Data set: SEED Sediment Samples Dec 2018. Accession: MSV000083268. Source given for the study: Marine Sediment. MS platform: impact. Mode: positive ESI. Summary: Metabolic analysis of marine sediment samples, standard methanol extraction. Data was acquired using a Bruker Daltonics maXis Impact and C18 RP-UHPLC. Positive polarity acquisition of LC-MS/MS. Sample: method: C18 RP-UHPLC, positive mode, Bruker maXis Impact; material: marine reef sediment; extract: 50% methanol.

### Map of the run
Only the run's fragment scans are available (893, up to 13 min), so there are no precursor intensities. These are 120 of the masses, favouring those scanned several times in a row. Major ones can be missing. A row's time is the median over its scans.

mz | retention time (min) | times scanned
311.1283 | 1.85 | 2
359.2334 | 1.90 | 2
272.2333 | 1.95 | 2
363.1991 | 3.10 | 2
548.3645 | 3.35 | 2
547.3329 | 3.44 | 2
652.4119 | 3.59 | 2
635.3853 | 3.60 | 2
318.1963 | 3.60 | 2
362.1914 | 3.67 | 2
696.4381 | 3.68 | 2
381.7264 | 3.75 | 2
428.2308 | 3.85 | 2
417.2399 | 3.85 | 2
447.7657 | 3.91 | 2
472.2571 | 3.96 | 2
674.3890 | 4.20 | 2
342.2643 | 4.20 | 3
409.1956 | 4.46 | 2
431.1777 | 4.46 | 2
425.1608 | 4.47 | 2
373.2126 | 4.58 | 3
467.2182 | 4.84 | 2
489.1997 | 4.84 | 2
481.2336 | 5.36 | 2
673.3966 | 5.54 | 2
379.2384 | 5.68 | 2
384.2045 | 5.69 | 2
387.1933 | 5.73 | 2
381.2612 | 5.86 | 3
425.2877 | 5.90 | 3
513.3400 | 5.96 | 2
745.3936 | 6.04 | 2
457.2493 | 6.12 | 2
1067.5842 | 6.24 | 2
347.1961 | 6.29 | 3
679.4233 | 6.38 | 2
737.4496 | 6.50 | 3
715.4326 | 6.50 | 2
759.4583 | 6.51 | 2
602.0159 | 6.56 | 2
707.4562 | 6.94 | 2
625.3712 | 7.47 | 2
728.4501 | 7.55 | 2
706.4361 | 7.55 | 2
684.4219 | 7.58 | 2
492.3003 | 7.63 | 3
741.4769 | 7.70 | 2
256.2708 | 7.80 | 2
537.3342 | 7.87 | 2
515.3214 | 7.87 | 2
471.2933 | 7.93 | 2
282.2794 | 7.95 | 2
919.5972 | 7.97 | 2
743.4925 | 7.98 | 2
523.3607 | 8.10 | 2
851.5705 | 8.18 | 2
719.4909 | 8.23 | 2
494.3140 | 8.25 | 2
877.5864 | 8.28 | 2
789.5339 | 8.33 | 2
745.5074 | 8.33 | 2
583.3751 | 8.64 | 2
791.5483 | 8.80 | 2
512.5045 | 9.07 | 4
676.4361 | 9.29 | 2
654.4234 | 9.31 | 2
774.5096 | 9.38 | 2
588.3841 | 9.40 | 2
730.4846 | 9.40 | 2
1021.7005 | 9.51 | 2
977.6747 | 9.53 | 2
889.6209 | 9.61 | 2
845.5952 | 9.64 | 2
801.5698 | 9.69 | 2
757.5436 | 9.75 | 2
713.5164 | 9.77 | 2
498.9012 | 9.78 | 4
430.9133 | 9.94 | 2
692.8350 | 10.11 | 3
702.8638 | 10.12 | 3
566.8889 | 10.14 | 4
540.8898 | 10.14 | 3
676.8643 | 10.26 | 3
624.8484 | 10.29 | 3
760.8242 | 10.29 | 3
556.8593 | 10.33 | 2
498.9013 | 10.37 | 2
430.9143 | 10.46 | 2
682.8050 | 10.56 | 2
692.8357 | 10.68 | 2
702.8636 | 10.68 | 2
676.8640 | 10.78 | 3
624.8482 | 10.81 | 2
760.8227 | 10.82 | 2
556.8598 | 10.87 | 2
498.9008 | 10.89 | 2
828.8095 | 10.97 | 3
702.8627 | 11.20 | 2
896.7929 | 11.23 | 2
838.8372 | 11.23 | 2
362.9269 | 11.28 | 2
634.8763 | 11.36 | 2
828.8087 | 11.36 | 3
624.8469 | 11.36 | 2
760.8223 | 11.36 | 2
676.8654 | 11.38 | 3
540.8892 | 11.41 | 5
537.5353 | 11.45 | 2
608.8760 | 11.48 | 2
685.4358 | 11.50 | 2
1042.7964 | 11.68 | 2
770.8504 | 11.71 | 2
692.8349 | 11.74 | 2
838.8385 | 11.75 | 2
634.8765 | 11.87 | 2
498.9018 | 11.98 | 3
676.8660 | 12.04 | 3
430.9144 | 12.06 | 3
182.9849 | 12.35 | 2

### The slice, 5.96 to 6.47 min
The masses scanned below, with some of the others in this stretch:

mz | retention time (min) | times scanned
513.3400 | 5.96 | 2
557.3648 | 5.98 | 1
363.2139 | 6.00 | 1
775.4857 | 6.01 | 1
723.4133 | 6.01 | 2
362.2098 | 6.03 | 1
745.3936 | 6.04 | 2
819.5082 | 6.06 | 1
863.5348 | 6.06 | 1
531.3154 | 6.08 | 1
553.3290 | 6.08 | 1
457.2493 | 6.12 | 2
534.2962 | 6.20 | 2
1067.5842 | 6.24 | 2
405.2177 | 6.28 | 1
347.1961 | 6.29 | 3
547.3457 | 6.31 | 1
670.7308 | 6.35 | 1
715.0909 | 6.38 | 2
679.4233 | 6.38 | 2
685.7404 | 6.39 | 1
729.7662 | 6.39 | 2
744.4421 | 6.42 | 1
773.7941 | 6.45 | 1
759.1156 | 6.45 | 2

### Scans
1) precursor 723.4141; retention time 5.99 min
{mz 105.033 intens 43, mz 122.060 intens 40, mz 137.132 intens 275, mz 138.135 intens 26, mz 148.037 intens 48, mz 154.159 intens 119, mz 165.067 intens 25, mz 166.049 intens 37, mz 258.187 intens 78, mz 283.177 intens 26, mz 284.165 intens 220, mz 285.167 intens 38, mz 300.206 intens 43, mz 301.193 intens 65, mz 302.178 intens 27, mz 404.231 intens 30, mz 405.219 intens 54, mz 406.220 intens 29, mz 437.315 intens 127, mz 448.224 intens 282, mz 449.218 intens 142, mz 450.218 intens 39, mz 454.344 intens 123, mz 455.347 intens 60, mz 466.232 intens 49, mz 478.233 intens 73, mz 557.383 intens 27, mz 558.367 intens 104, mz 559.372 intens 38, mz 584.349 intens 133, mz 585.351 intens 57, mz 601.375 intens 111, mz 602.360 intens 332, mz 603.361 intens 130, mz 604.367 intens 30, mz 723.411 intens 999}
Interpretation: Ion C43H55N4O6+, likely [M+H]+ of C43H54N4O6; structure open. (p = 0.75).
Peak formulas, by exact mass:
723.411 = C43H55N4O6+ precursor
584.349 = C36H46N3O4+
558.367 = C35H48N3O3+
478.233 = C27H32N3O5+
466.232 = C26H32N3O5+
454.344 = C30H46O3+•
450.218 = C29H28N3O2+
449.218 = C25H29N4O4+
437.315 = C28H41N2O2+
405.219 = C28H27N3+•
404.231 = C25H30N3O2+
300.206 = C18H26N3O+
284.165 = C18H22NO2+
283.177 = C13H23N4O3+
166.049 = C8H8NO3+
165.067 = C8H9N2O2+
154.159 = C10H20N+
137.132 = C10H17+
122.060 = C7H8NO+
105.033 = C7H5O+

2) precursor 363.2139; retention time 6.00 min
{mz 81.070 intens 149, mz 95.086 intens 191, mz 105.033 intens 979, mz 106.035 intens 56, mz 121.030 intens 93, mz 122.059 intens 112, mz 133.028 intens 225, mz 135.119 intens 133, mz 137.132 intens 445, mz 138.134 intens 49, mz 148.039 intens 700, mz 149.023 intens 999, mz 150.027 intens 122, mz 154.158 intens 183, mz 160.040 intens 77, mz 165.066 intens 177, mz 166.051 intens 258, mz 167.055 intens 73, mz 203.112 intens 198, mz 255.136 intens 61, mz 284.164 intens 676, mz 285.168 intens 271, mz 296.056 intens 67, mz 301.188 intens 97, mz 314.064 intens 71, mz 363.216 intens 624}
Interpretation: Small ions: 137.132 C10H17+, 122.059 C7H8NO+, 95.086 C7H11+, 81.070 C6H9+.

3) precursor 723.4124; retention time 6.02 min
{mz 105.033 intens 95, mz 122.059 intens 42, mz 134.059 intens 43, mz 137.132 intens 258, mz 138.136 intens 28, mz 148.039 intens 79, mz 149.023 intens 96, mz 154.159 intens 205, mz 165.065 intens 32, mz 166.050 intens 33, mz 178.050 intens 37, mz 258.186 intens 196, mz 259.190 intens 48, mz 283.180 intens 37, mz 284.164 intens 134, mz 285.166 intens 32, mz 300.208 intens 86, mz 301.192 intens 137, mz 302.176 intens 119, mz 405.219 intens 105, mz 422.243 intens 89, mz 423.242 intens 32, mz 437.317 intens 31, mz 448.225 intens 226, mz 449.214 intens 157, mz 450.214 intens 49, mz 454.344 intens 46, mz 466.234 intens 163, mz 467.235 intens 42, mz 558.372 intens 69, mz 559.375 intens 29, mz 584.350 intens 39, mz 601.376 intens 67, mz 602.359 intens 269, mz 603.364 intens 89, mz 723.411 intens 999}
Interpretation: Ion C43H55N4O6+, likely [M+H]+ of C43H54N4O6; structure open. (p = 0.80).
Peak formulas, by exact mass:
723.411 = C43H55N4O6+ precursor
558.372 = C40H48NO+
466.234 = C26H32N3O5+
454.344 = C30H46O3+•
450.214 = C26H30N2O5+•
437.317 = C28H41N2O2+
423.242 = C29H31N2O+
422.243 = C25H32N3O3+
405.219 = C28H27N3+•
302.176 = C18H24NO3+
284.164 = C18H22NO2+
283.180 = C18H23N2O+
258.186 = C17H24NO+
178.050 = C9H8NO3+
166.050 = C8H8NO3+
165.065 = C8H9N2O2+
154.159 = C10H20N+
149.023 = C8H5O3+
148.039 = C8H6NO2+
137.132 = C10H17+
134.059 = C8H8NO+
122.059 = C7H8NO+
105.033 = C7H5O+

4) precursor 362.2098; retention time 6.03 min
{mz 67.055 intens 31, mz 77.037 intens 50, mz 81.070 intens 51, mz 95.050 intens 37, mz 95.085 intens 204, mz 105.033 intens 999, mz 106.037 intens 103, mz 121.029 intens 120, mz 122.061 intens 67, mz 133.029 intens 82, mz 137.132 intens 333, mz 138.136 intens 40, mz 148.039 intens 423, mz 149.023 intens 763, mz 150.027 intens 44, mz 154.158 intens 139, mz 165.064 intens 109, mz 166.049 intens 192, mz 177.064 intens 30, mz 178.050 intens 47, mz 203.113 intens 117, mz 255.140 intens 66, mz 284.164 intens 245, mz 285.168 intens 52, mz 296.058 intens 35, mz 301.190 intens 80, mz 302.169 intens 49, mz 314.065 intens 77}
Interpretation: Small ions: 154.158 C10H20N+, 81.070 C6H9+.

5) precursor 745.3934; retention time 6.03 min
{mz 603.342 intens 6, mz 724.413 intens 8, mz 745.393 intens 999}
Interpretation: Appears at about the same time as scan 1, and the two masses fit one molecule, C43H54N4O6, as [M+H]+ there and [M+Na]+ here. The ion is then C43H54N4NaO6+.

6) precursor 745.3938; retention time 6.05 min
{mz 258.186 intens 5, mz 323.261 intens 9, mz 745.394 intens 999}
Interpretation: Appears at about the same time as scan 1, and together they fit one molecule, C43H54N4O6, as [M+H]+ there and [M+Na]+ here. The ion is then C43H54N4NaO6+.
Peak formulas, by exact mass:
745.394 = C43H54N4NaO6+ precursor
323.261 = C23H33N+•
258.186 = C17H24NO+

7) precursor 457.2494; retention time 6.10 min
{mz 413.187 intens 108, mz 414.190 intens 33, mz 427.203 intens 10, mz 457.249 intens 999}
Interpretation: Composition C29H33N2O3+; not identified further.

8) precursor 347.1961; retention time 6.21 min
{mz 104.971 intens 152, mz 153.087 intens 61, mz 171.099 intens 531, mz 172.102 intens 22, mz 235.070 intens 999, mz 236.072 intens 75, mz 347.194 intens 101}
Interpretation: Tentative composition C15H33NaO5P+. (p = 0.82).
Peak formulas, by exact mass:
347.194 = C15H33NaO5P+ precursor
235.070 = C7H17NaO5P+
104.971 = H3NaO3P+

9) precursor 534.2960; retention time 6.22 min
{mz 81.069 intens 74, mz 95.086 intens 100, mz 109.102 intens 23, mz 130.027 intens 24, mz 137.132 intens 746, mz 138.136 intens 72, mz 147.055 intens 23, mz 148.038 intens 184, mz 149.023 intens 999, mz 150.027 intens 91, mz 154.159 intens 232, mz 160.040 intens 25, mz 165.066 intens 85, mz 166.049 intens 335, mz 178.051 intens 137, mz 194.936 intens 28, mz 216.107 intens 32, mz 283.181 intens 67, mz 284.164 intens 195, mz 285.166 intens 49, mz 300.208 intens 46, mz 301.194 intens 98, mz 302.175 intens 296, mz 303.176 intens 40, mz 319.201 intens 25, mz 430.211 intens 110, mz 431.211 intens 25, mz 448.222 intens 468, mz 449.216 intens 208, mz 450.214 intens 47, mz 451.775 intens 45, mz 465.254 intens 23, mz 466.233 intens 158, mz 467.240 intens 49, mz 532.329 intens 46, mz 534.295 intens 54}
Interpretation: Neutral losses: C5H8 to 466.233. Small ions: 154.159 C10H20N+, 137.132 C10H17+, 95.086 C7H11+. Formula candidates: C31H40N3O5+ 0.18.

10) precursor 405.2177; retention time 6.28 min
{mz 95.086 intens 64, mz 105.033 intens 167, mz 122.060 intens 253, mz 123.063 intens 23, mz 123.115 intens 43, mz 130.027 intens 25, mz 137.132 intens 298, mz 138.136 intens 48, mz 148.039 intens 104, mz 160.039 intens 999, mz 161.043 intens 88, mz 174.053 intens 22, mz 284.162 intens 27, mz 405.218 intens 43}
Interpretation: Ion C25H29N2O3+, likely [M+H]+ of C25H28N2O3; structure open. (p = 0.98). Class: Isoindoles and derivatives.
Peak formulas, by exact mass:
405.218 = C25H29N2O3+ precursor
160.039 = C9H6NO2+
148.039 = C8H6NO2+
137.132 = C10H17+
122.060 = C7H8NO+
105.033 = C7H5O+
95.086 = C7H11+

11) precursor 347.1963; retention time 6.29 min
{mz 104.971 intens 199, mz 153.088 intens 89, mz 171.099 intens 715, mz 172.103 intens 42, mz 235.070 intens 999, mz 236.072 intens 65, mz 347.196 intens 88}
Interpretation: Tentative composition C15H33NaO5P+. (p = 0.82).
Peak formulas, by exact mass:
347.196 = C15H33NaO5P+ precursor
235.070 = C7H17NaO5P+
153.088 = C7H14NaO2+
104.971 = H3NaO3P+

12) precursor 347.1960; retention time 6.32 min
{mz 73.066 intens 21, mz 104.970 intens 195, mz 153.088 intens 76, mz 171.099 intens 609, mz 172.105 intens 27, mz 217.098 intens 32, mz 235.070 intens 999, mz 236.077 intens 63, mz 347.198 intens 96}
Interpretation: Tentative composition C15H33NaO5P+. (p = 0.82).
Peak formulas, by exact mass:
347.198 = C15H33NaO5P+ precursor
235.070 = C7H17NaO5P+
153.088 = C7H14NaO2+

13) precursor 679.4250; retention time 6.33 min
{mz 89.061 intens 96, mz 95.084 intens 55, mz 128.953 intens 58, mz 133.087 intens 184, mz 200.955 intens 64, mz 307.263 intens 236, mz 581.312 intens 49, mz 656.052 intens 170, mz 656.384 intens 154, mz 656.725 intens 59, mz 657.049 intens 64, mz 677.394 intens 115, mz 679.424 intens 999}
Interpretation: Tentative composition C42H55N4O4+. This scan alone may not settle the call.

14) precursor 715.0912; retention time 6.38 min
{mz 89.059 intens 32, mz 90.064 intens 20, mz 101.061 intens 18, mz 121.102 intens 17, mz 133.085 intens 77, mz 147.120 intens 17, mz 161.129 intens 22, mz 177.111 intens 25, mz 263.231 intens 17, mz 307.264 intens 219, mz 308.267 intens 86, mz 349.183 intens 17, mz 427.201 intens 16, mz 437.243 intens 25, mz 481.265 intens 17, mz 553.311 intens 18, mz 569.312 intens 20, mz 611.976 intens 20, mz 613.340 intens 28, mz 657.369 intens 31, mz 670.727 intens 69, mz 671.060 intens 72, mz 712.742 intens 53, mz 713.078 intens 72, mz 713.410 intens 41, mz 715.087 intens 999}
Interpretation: Small ions: 161.129 C7H17N2O2+, 133.085 C6H13O3+, 121.102 C9H13+, 89.059 C4H9O2+. Commonly read as 133.085 (polyethylene glycol unit), though other structures fit.

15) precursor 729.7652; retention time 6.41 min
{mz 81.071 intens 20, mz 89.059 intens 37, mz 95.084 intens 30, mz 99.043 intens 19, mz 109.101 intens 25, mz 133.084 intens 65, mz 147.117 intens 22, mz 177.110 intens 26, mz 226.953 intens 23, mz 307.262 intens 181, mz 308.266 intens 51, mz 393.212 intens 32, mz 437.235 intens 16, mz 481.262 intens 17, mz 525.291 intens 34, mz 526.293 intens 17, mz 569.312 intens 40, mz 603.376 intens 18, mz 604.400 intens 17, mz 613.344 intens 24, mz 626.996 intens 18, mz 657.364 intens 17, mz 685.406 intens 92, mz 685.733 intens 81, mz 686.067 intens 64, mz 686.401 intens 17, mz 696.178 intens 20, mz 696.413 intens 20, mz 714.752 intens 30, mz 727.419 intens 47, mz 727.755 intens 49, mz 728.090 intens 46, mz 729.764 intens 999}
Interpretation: Small ions: 147.117 C11H15+, 109.101 C8H13+.

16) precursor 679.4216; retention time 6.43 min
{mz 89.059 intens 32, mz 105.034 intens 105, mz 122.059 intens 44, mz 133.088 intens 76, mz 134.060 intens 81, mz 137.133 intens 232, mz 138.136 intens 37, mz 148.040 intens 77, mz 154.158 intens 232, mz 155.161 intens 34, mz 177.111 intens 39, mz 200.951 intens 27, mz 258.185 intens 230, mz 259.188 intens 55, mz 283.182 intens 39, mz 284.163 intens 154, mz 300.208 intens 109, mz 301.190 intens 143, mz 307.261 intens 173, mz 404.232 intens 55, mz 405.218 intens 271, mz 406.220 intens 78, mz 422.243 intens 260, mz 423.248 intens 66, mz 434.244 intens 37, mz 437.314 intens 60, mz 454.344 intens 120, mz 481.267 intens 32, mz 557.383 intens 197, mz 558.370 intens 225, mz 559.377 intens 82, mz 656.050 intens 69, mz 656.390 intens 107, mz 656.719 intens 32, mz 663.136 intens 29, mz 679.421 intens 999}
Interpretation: Ion C42H55N4O4+, likely [M+H]+ of C42H54N4O4; structure open. (p = 0.77).
Peak formulas, by exact mass:
557.383 = C35H49N4O2+
422.243 = C25H32N3O3+
405.218 = C25H29N2O3+
404.232 = C25H30N3O2+
307.261 = C18H33N3O+•
301.190 = C18H25N2O2+
300.208 = C20H28O2+•
284.163 = C18H22NO2+
258.185 = C17H24NO+
154.158 = C10H20N+
148.040 = C8H6NO2+
137.133 = C10H17+
134.060 = C8H8NO+
122.059 = C7H8NO+
105.034 = C7H5O+

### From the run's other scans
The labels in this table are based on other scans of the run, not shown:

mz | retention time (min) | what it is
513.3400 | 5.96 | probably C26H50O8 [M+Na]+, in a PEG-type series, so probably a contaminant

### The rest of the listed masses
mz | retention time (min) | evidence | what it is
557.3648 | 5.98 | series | likely an ethoxylated polymer, in a series 44.026 Da apart in neutral mass
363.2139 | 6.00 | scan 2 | not assigned
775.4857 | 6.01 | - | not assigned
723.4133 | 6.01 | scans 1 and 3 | probably C43H54N4O6 [M+H]+
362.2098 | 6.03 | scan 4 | not assigned
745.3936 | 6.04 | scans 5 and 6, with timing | probably [M+Na]+ of the molecule that gives 723.4133 (C43H54N4O6)
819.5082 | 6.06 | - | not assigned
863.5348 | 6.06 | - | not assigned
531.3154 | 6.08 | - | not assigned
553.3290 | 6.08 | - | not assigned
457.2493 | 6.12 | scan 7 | probably C29H33N2O3+
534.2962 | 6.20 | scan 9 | not assigned
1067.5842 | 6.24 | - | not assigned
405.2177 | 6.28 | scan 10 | probably C25H28N2O3 [M+H]+
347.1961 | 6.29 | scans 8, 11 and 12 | tentatively C15H33NaO5P+
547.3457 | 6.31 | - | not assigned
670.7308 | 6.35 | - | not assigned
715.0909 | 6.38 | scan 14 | not assigned
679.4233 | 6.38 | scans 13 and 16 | probably C42H54N4O4 [M+H]+
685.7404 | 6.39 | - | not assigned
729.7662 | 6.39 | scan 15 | not assigned
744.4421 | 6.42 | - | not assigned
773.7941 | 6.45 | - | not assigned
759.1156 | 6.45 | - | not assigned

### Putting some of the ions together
- At 6.01 min, 2 masses probably come from one molecule, C43H54N4O6: 723.4133 [M+H]+ and 745.3936 [M+Na]+.